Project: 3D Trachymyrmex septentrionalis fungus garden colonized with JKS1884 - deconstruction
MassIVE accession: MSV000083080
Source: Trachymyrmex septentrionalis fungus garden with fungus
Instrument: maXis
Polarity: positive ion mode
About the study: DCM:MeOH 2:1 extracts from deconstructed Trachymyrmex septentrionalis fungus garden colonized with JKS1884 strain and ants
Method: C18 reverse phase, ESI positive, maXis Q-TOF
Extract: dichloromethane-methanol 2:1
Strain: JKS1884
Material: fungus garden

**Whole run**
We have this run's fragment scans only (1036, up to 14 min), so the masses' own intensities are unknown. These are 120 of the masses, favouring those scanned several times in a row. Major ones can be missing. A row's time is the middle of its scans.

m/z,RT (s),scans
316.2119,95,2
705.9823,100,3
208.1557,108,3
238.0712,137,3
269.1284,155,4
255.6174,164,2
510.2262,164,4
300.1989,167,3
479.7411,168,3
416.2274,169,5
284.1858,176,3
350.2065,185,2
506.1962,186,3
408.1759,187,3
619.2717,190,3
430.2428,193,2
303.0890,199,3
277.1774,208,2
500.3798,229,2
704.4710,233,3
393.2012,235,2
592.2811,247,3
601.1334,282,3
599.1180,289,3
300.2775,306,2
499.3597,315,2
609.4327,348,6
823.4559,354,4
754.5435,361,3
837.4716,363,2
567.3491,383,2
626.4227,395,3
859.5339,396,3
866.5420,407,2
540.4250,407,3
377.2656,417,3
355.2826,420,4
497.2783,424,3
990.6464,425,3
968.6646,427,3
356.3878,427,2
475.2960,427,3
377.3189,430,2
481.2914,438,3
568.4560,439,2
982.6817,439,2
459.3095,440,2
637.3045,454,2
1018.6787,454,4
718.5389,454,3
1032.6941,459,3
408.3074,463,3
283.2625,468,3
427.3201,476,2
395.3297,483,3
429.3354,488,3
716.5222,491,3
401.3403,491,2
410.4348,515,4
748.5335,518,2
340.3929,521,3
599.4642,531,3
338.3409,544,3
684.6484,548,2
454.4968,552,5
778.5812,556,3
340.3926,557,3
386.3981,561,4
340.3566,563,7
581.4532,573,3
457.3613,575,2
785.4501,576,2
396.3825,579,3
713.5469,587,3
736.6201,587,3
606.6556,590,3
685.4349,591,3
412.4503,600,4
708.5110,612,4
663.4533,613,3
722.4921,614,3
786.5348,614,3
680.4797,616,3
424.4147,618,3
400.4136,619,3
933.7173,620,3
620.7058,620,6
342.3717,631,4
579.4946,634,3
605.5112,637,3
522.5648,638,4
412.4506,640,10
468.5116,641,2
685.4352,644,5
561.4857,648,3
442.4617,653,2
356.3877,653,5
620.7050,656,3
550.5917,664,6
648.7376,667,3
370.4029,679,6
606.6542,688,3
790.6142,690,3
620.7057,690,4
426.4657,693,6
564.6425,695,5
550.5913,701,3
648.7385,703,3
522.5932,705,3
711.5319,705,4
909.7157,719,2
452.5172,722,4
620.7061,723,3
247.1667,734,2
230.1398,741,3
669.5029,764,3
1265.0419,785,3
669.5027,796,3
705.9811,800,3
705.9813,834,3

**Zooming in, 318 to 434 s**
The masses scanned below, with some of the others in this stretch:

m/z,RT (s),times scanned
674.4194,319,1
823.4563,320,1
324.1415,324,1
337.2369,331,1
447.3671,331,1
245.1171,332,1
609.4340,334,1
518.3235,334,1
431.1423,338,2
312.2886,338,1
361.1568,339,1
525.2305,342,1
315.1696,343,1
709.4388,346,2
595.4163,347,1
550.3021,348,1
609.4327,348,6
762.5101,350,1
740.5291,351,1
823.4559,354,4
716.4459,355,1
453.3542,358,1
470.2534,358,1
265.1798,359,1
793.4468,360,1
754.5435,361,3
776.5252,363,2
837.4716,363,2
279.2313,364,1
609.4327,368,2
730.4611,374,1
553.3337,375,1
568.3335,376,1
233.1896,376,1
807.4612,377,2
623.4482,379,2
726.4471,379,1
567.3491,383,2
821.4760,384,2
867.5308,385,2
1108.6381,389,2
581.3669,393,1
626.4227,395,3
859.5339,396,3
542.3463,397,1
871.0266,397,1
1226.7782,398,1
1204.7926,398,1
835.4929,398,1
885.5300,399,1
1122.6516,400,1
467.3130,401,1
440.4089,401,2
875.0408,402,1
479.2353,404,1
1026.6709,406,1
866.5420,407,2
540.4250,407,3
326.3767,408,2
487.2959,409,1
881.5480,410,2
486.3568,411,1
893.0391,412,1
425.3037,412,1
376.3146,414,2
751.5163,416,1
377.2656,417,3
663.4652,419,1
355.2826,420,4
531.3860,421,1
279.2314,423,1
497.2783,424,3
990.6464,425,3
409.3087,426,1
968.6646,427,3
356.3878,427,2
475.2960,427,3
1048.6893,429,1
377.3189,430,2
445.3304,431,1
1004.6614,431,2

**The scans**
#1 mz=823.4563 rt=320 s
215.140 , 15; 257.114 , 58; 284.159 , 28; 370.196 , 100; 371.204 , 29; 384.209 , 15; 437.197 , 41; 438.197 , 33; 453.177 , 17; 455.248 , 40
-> No formula scored well. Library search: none.

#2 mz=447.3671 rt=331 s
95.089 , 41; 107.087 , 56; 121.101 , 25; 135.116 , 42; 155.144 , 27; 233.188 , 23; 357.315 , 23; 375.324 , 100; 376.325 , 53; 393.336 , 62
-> Ion formula probably C25H51O6+.

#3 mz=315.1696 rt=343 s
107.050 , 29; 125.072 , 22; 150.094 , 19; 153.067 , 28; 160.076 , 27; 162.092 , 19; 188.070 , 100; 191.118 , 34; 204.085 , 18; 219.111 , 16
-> Fragments with one fitting formula: 125.072 C6H9N2O+, 107.050 C7H7O+. No formula scored well. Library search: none.

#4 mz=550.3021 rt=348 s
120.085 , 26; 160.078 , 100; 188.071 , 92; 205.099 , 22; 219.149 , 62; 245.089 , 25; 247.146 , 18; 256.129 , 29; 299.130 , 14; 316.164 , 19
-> Likely formula C30H39N5O5 ([M+H]+, ion C30H40N5O5+). Estimated probability 0.75.
Peaks:
  188.071: C11H10NO2+
  219.149: C13H19N2O+
  245.089: C8H13N4O5+
  247.146: C14H19N2O2+
  256.129: C11H18N3O4+
  299.130: C19H15N4+

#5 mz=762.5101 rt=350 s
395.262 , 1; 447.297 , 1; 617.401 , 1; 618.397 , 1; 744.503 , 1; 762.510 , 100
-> Likely formula C37H69N7O8 ([M+Na]+, ion C37H69N7NaO8+). Another ion of the same compound would help confirm this. Estimated probability 0.85.
Peaks:
  744.503: C37H67N7NaO7+ (H2O lost)
  762.510: C37H69N7NaO8+ (precursor)

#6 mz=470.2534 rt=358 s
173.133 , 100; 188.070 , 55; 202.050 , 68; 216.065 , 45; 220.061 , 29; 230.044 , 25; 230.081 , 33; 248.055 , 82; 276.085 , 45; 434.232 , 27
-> Likely formula C27H35NO6 ([M+H]+, ion C27H36NO6+). Estimated probability 0.79.
Peaks:
  173.133: C13H17+
  188.070: C11H10NO2+
  202.050: C11H8NO3+
  216.065: C12H10NO3+
  220.061: C11H10NO4+
  230.081: C13H12NO3+
  248.055: C12H10NO5+
  434.232: C27H32NO4+ (2 H2O lost)

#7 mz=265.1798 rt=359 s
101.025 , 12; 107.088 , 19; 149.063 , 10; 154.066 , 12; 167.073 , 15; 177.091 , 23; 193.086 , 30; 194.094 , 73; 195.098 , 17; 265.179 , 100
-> Ion formula probably C16H25O3+. A better scan would help confirm this. Estimated probability 0.79.
Peaks:
  177.091: C11H13O2+ (C5H12O lost)
  193.086: C11H13O3+ (C5H12 lost)
  194.094: C11H14O3+•
  265.179: C16H25O3+ (precursor)

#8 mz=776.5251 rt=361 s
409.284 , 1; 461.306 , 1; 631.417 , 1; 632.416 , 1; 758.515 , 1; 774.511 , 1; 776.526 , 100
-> Ion formula probably C38H71N7NaO8+. Estimated probability 0.88. Likely class: Polypeptides. Another ion of the same compound would help confirm this.
Peaks:
  461.306: C18H42N6NaO6+
  758.515: C38H69N7NaO7+ (H2O lost)
  776.526: C38H71N7NaO8+ (precursor)

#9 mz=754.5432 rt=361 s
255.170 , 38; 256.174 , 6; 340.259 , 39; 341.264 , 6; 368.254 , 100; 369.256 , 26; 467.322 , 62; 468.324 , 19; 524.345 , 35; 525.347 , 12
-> [M+H]+ of C38H71N7O8; a weak lead is Hypocrin NPDG C, CCCCCCCC(=O)NC(C)(C)C(=O)NCC(=O)NC(CC(C)C)C(=O)NC(C)(C)C(=O)NCC(=O)NC(C(=O)NC(CO)CC(C)C)C(C)CC or something close to it. Estimated probability 0.52. Likely class: Polypeptides.
Peaks:
  340.259: C18H34N3O3+
  368.254: C19H34N3O4+
  524.345: C26H46N5O6+

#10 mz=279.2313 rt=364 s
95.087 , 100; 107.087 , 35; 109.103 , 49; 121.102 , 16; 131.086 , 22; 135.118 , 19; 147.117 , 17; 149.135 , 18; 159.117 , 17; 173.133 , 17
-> Ion formula C18H31O2+; adduct and structure open. A better scan would help confirm this. Much of the strong signal is not assigned to this ion.

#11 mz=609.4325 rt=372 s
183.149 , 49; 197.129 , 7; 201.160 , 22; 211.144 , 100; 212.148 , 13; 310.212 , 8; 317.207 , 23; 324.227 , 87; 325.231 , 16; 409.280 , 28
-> Likely formula C31H56N6O6 ([M+H]+, ion C31H57N6O6+). Estimated probability 0.82.
Ranked candidates for C31H56N6O6 [M+H]+:
  13% CCC(C)C(NC(=O)C1CCCN1)C(=O)NC(CC(C)C)C(=O)NC(C)(C)C(=O)N1CCCC1C(=O)NC(CO)C(C)C
  87% not listed
Peaks:
  183.149: C10H19N2O+
  197.129: C10H17N2O2+
  201.160: C10H21N2O2+
  211.144: C11H19N2O2+
  310.212: C16H28N3O3+

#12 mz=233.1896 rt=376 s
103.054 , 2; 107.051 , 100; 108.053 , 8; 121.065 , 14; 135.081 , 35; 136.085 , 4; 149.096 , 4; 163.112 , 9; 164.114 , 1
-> Ion formula C16H25O+; adduct and structure open. Much of the strong signal is not assigned to this ion.

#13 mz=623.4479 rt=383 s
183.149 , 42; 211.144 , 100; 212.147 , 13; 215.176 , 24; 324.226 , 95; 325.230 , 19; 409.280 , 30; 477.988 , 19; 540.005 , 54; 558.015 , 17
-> [M+H]+ of C32H58N6O6; a weak lead is CCC(C)C(NC(=O)C1CCCN1)C(=O)NC(CC(C)C)C(=O)NC(C)(C)C(=O)N1CCCC1C(=O)NC(CO)CC(C)C or something close to it. Estimated probability 0.50.
Ranked candidates for C32H58N6O6 [M+H]+:
  20% CCC(C)C(NC(=O)C1CCCN1)C(=O)NC(CC(C)C)C(=O)NC(C)(C)C(=O)N1CCCC1C(=O)NC(CO)CC(C)C
  80% not listed
Peaks:
  183.149: C10H19N2O+
  211.144: C11H19N2O2+
  215.176: C11H23N2O2+

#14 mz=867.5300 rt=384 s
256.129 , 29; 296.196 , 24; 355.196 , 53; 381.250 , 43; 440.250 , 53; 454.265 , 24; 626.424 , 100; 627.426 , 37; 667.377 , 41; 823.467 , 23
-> Ion formula probably C45H81NaO12P+. Another ion of the same compound would help confirm this. Estimated probability 0.53.
Peaks:
  355.196: C15H31O9+
  381.250: C18H37O8+
  667.377: C30H61NaO12P+

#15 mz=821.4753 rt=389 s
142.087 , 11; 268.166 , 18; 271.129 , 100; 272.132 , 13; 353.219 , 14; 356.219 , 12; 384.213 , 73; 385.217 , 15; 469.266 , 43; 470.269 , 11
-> Fragments with one fitting formula: 142.087 C7H12NO2+. No formula scored well. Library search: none.

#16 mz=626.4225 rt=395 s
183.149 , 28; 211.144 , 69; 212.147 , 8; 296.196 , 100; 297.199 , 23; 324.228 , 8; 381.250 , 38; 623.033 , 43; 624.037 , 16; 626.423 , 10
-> Ion formula probably C30H56N7O7+. Estimated probability 0.56.
Ranked candidates for C30H55N7O7 [M+H]+:
  10% CC(C)CC(CO)NC(=O)C(CCC(N)=O)NC(=O)C(C)(C)NC(=O)C(C)(C)NC(=O)C(CC(C)C)NC(=O)C1CCCN1 (in silico)
  90% not listed
Peaks:
  183.149: C10H19N2O+
  211.144: C11H19N2O2+
  296.196: C15H26N3O3+
  324.228: C17H30N3O3+
  381.250: C19H33N4O4+
  626.423: C30H56N7O7+ (precursor)

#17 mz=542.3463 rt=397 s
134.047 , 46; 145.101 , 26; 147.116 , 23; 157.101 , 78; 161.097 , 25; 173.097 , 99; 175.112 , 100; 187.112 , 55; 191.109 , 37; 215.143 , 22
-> Ion formula probably C32H48NO6+. A better scan would help confirm this. Estimated probability 0.80.
Peaks:
  145.101: C11H13+
  147.116: C11H15+
  157.101: C12H13+
  161.097: C11H13O+
  173.097: C12H13O+
  175.112: C12H15O+
  187.112: C13H15O+
  215.143: C15H19O+

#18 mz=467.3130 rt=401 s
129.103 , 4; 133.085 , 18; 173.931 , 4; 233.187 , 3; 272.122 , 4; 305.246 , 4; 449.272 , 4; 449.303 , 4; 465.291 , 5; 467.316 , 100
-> Precursor loses H2O to 449.303. Fragments with one fitting formula: 129.103 C6H13N2O+. No formula scored well. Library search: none.

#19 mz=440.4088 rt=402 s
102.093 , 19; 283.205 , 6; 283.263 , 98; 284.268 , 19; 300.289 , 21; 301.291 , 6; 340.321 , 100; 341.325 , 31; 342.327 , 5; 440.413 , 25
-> Likely formula C27H53NO3 ([M+H]+, ion C27H54NO3+). Estimated probability 0.89.
Ranked candidates for C27H53NO3 [M+H]+:
  20% CCCCCCCCCCCCCCCC(=O)OCCN1C(C)(C)CC(O)CC1(C)C (in silico)
  80% not listed
Peaks:
  283.263: C18H35O2+
  300.289: C18H38NO2+
  340.321: C21H42NO2+
  440.413: C27H54NO3+ (precursor)

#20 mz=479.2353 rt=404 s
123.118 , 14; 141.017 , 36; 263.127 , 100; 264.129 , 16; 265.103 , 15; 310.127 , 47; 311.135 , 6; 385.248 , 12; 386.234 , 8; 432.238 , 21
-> Likely formula C22H36N2O8 ([M+Na]+, ion C22H36N2NaO8+). Estimated probability 0.86.
Peaks:
  123.118: C9H15+
  263.127: C13H20NaO4+
  265.103: C9H17N2O7+
  310.127: C13H21NNaO6+

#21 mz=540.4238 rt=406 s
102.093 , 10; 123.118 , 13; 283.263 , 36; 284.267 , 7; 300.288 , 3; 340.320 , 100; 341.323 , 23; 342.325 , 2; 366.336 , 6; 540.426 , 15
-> Likely formula C31H57NO6 ([M+H]+, ion C31H58NO6+). Estimated probability 0.81. Likely class: Fatty Acyls.
Ranked candidates for C31H57NO6 [M+H]+:
  23% CCCCCCCCCCCCCCCC(=O)OCCN1C(C)(C)CC(OC(=O)CCC(=O)O)CC1(C)C (in silico)
  77% not listed
Peaks:
  123.118: C9H15+
  283.263: C18H35O2+
  340.320: C21H42NO2+
  366.336: C23H44NO2+
  540.426: C31H58NO6+ (precursor)

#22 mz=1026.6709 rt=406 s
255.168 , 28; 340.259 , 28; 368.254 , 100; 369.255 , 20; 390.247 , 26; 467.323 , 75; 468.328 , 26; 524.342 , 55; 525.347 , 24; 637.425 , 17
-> No formula scored well. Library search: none.

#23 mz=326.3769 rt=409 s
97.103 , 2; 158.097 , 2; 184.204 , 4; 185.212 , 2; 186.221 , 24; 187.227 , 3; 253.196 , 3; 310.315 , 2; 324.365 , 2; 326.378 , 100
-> Didecyl-dimethylammonium, CCCCCCCCCC[N+](C)(C)CCCCCCCCCC or a close isomer (C22H48N, [M]+). Estimated probability 0.93. Likely class: Organonitrogen compounds.
Ranked candidates for C22H48N [M]+:
  43% Didecyl-dimethylammonium, CCCCCCCCCC[N+](C)(C)CCCCCCCCCC
  57% not listed
Peaks:
  186.221: C12H28N+
  326.378: C22H48N+ (precursor)

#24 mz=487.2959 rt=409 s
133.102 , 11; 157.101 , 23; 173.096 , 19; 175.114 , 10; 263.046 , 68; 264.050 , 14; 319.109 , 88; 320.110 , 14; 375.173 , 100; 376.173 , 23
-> Tentatively CC(C)(C)c1cc2c(c(C(C)(C)C)c1)OP(=O)(O)Oc1c(cc(C(C)(C)C)cc1C(C)(C)C)C2 (C29H43O4P, [M+H]+). Estimated probability 0.53.
Ranked candidates for C29H43O4P [M+H]+:
  53% CC(C)(C)c1cc2c(c(C(C)(C)C)c1)OP(=O)(O)Oc1c(cc(C(C)(C)C)cc1C(C)(C)C)C2
  47% not listed
Peaks:
  133.102: C10H13+
  157.101: C12H13+
  173.096: C12H13O+
  263.046: C13H12O4P+
  319.109: C17H20O4P+
  375.173: C21H28O4P+

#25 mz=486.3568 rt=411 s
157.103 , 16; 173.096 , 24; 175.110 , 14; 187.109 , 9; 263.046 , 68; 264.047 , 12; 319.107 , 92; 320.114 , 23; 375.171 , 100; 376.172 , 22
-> No formula scored well. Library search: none.

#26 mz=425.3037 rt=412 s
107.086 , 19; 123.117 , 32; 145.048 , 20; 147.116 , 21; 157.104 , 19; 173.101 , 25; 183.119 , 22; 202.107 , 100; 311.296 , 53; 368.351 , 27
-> Ion formula probably C28H41O3+. Much of the strong signal is not assigned to this ion.

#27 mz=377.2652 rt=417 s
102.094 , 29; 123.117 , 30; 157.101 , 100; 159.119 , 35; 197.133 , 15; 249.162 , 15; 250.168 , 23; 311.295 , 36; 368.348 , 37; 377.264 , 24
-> Ion formula C21H38NaO4+; adduct and structure open. Another ion of the same compound would help confirm this.

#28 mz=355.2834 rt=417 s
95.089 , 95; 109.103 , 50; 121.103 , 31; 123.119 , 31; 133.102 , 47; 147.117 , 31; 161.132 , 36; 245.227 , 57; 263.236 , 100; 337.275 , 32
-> Ion formula C21H39O4+; adduct and structure open. A better scan would help confirm this. Much of the strong signal is not assigned to this ion.

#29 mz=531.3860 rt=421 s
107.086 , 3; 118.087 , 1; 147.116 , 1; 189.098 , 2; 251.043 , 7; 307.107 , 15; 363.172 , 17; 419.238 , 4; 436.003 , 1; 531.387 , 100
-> Fragments with one fitting formula: 147.116 C11H15+, 118.087 C5H12NO2+, 107.086 C8H11+. No formula scored well. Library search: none.

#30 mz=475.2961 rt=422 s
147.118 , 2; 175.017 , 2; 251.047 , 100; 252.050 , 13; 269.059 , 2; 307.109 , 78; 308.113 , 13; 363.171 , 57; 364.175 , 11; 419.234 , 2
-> Likely formula C28H43O4P ([M+H]+, ion C28H44O4P+). Estimated probability 0.90. Likely class: Organic phosphoric acids and derivatives.
Peaks:
  251.047: C12H12O4P+
  307.109: C16H20O4P+
  363.171: C20H28O4P+

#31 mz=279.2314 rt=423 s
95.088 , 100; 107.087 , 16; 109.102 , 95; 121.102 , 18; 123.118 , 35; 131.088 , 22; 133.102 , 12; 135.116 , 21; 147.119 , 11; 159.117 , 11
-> Ion formula C18H31O2+; adduct and structure open. A better scan would help confirm this.

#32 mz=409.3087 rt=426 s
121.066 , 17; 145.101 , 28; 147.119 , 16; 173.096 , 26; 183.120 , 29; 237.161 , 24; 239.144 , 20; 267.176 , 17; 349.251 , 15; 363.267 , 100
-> Tentatively 25-hydroxyergosta-4,6,8(14),22-tetraen-3-one, CC(C=CC(C)C(C)(C)O)C1CCC2=C3C=CC4=CC(=O)CCC4(C)C3CCC21C (C28H40O2, [M+H]+). A better scan would help confirm this. Estimated probability 0.51.
Ranked candidates for C28H40O2 [M+H]+:
  51% 25-hydroxyergosta-4,6,8(14),22-tetraen-3-one, CC(C=CC(C)C(C)(C)O)C1CCC2=C3C=CC4=CC(=O)CCC4(C)C3CCC21C
  49% not listed
Peaks:
  145.101: C11H13+
  173.096: C12H13O+
  239.144: C17H19O+
  267.176: C19H23O+
  349.251: C25H33O+ (C3H8O lost)
  363.267: C26H35O+ (C2H6O lost)

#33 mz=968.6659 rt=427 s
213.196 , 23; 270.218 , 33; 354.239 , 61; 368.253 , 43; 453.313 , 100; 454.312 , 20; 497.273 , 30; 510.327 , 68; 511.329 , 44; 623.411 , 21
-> No formula scored well. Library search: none.

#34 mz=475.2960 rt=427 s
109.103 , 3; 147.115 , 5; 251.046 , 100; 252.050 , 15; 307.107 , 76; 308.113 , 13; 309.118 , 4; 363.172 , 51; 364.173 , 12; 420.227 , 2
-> Tentatively bis(2,4-ditert-butylphenyl) hydrogen phosphate, CC(C)(C)c1ccc(OP(=O)(O)Oc2ccc(C(C)(C)C)cc2C(C)(C)C)c(C(C)(C)C)c1 (C28H43O4P, [M+H]+). Estimated probability 0.64. Likely class: Organic phosphoric acids and derivatives. A better scan would help confirm this.
Ranked candidates for C28H43O4P [M+H]+:
  64% bis(2,4-ditert-butylphenyl) hydrogen phosphate, CC(C)(C)c1ccc(OP(=O)(O)Oc2ccc(C(C)(C)C)cc2C(C)(C)C)c(C(C)(C)C)c1
  36% not listed
Peaks:
  251.046: C12H12O4P+
  363.172: C20H28O4P+

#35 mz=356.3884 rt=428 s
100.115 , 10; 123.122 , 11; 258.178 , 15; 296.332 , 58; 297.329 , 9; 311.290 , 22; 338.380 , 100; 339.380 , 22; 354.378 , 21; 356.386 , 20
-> Precursor loses H2O to 338.380. Formula candidates: C23H50NO+, score 0.67. Top candidate: [M+H]+ of C23H49NO. Under C23H50NO+: peaks explained: 338.380 C23H48N+, 296.332 C20H42N+. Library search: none.

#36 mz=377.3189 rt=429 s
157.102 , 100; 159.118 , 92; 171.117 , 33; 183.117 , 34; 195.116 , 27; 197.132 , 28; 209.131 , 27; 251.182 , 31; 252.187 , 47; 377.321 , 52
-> Ion formula probably C28H41+. Estimated probability 0.75.
Peaks:
  157.102: C12H13+
  171.117: C13H15+
  183.117: C14H15+
  197.132: C15H17+
  252.187: C19H24+•
  377.321: C28H41+ (precursor)

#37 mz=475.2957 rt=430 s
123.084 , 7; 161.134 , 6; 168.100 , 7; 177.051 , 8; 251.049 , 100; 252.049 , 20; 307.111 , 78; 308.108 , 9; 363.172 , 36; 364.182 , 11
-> Likely formula C28H43O4P ([M+H]+, ion C28H44O4P+). Estimated probability 0.86. Likely class: Organic phosphoric acids and derivatives.
Peaks:
  307.111: C16H20O4P+
  363.172: C20H28O4P+
  364.182: C20H29O4P+•

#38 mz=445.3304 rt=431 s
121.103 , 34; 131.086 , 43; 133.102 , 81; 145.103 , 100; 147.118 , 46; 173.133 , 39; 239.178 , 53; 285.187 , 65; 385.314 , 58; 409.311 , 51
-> Ion formula C28H45O4+; adduct and structure open.

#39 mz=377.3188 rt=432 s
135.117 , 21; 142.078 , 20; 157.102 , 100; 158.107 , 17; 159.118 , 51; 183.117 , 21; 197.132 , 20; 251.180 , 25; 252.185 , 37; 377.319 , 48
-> Ion formula probably C28H41+. Estimated probability 0.75.
Peaks:
  135.117: C10H15+
  142.078: C11H10+•
  157.102: C12H13+
  159.118: C12H15+
  183.117: C14H15+
  197.132: C15H17+
  251.180: C19H23+
  377.319: C28H41+ (precursor)

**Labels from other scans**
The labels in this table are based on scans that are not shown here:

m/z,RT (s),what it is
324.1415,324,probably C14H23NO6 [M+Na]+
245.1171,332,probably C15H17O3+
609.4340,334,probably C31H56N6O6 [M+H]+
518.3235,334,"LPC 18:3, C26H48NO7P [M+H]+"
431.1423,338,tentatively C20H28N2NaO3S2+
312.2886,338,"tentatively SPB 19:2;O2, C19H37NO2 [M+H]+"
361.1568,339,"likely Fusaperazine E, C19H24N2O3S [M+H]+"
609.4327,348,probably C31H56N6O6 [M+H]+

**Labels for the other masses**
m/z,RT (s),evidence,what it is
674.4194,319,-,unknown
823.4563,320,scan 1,unknown
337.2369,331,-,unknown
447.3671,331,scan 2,tentatively C25H51O6+
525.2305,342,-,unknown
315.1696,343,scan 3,unknown
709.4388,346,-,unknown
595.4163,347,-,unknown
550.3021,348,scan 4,probably C30H39N5O5 [M+H]+
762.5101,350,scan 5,probably C37H69N7O8 [M+Na]+
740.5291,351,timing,probably [M+H]+ of the molecule that gives 762.5101 (C37H69N7O8)
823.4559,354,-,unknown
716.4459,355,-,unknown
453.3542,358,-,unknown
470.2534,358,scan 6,probably C27H35NO6 [M+H]+
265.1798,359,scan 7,tentatively C16H25O3+
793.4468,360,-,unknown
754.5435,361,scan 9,"tentatively Hypocrin NPDG C or an isomer, C38H71N7O8 [M+H]+"
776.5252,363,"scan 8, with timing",probably [M+Na]+ of the molecule that gives 754.5435 (tentatively Hypocrin NPDG C or an isomer)
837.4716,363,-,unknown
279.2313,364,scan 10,probably C18H31O2+ (the spectrum may be mixed)
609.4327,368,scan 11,probably C31H56N6O6 [M+H]+
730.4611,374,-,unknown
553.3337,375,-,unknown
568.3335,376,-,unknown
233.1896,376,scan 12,probably C16H25O+ (the spectrum may be mixed)
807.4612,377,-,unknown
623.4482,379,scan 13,"tentatively CCC(C)C(NC(=O)C1CCCN1)C(=O)NC(CC(C)C)C(=O)NC(C)(C)C(=O)N1CCCC1C(=O)NC(CO)CC(C)C or an isomer, C32H58N6O6 [M+H]+"
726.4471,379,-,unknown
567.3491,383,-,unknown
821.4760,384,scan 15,unknown
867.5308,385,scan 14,tentatively C45H81NaO12P+
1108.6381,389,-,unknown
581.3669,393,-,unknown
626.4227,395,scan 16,tentatively C30H56N7O7+
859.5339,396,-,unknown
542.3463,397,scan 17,tentatively C32H48NO6+
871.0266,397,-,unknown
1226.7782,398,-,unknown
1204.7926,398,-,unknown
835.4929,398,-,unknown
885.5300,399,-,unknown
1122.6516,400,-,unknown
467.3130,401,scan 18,unknown
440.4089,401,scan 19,probably C27H53NO3 [M+H]+
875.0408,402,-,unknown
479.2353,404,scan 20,probably C22H36N2O8 [M+Na]+
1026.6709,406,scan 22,unknown
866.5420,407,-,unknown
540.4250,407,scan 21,probably C31H57NO6 [M+H]+
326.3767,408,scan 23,"Didecyl-dimethylammonium or an isomer, C22H48N [M]+, usually a lab contaminant"
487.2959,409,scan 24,"tentatively CC(C)(C)c1cc2c(c(C(C)(C)C)c1)OP(=O)(O)Oc1c(cc(C(C)(C)C)cc1C(C)(C)C)C2, C29H43O4P [M+H]+, usually a lab contaminant"
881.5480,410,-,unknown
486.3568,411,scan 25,unknown
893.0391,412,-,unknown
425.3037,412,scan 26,tentatively C28H41O3+ (the spectrum may be mixed)
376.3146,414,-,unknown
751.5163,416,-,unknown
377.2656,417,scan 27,probably C21H38NaO4+
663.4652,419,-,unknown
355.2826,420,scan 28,probably C21H39O4+ (the spectrum may be mixed)
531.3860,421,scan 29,unknown
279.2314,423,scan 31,probably C18H31O2+
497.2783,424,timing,"probably [M+Na]+ of the molecule that gives 475.2960 (C28H43O4P), usually a lab contaminant"
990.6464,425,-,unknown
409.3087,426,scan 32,"tentatively 25-hydroxyergosta-4,6,8(14),22-tetraen-3-one, C28H40O2 [M+H]+"
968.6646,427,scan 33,unknown
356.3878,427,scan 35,unknown
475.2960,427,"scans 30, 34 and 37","tentatively bis(2,4-ditert-butylphenyl) hydrogen phosphate, C28H43O4P [M+H]+, usually a lab contaminant"
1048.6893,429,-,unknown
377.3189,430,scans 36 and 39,tentatively C28H41+
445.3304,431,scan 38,probably C28H45O4+
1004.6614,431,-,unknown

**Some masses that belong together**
- At 350 s, 2 masses probably come from one molecule, C37H69N7O8: 762.5101 [M+Na]+ and 740.5291 [M+H]+.
- At 361 s, 2 masses probably come from one molecule, tentatively Hypocrin NPDG C or an isomer (C38H71N7O8): 754.5435 [M+H]+ and 776.5252 [M+Na]+.
- At 427 s, 2 masses probably come from one molecule, tentatively bis(2,4-ditert-butylphenyl) hydrogen phosphate (C28H43O4P), usually a lab contaminant: 475.2960 [M+H]+ and 497.2783 [M+Na]+.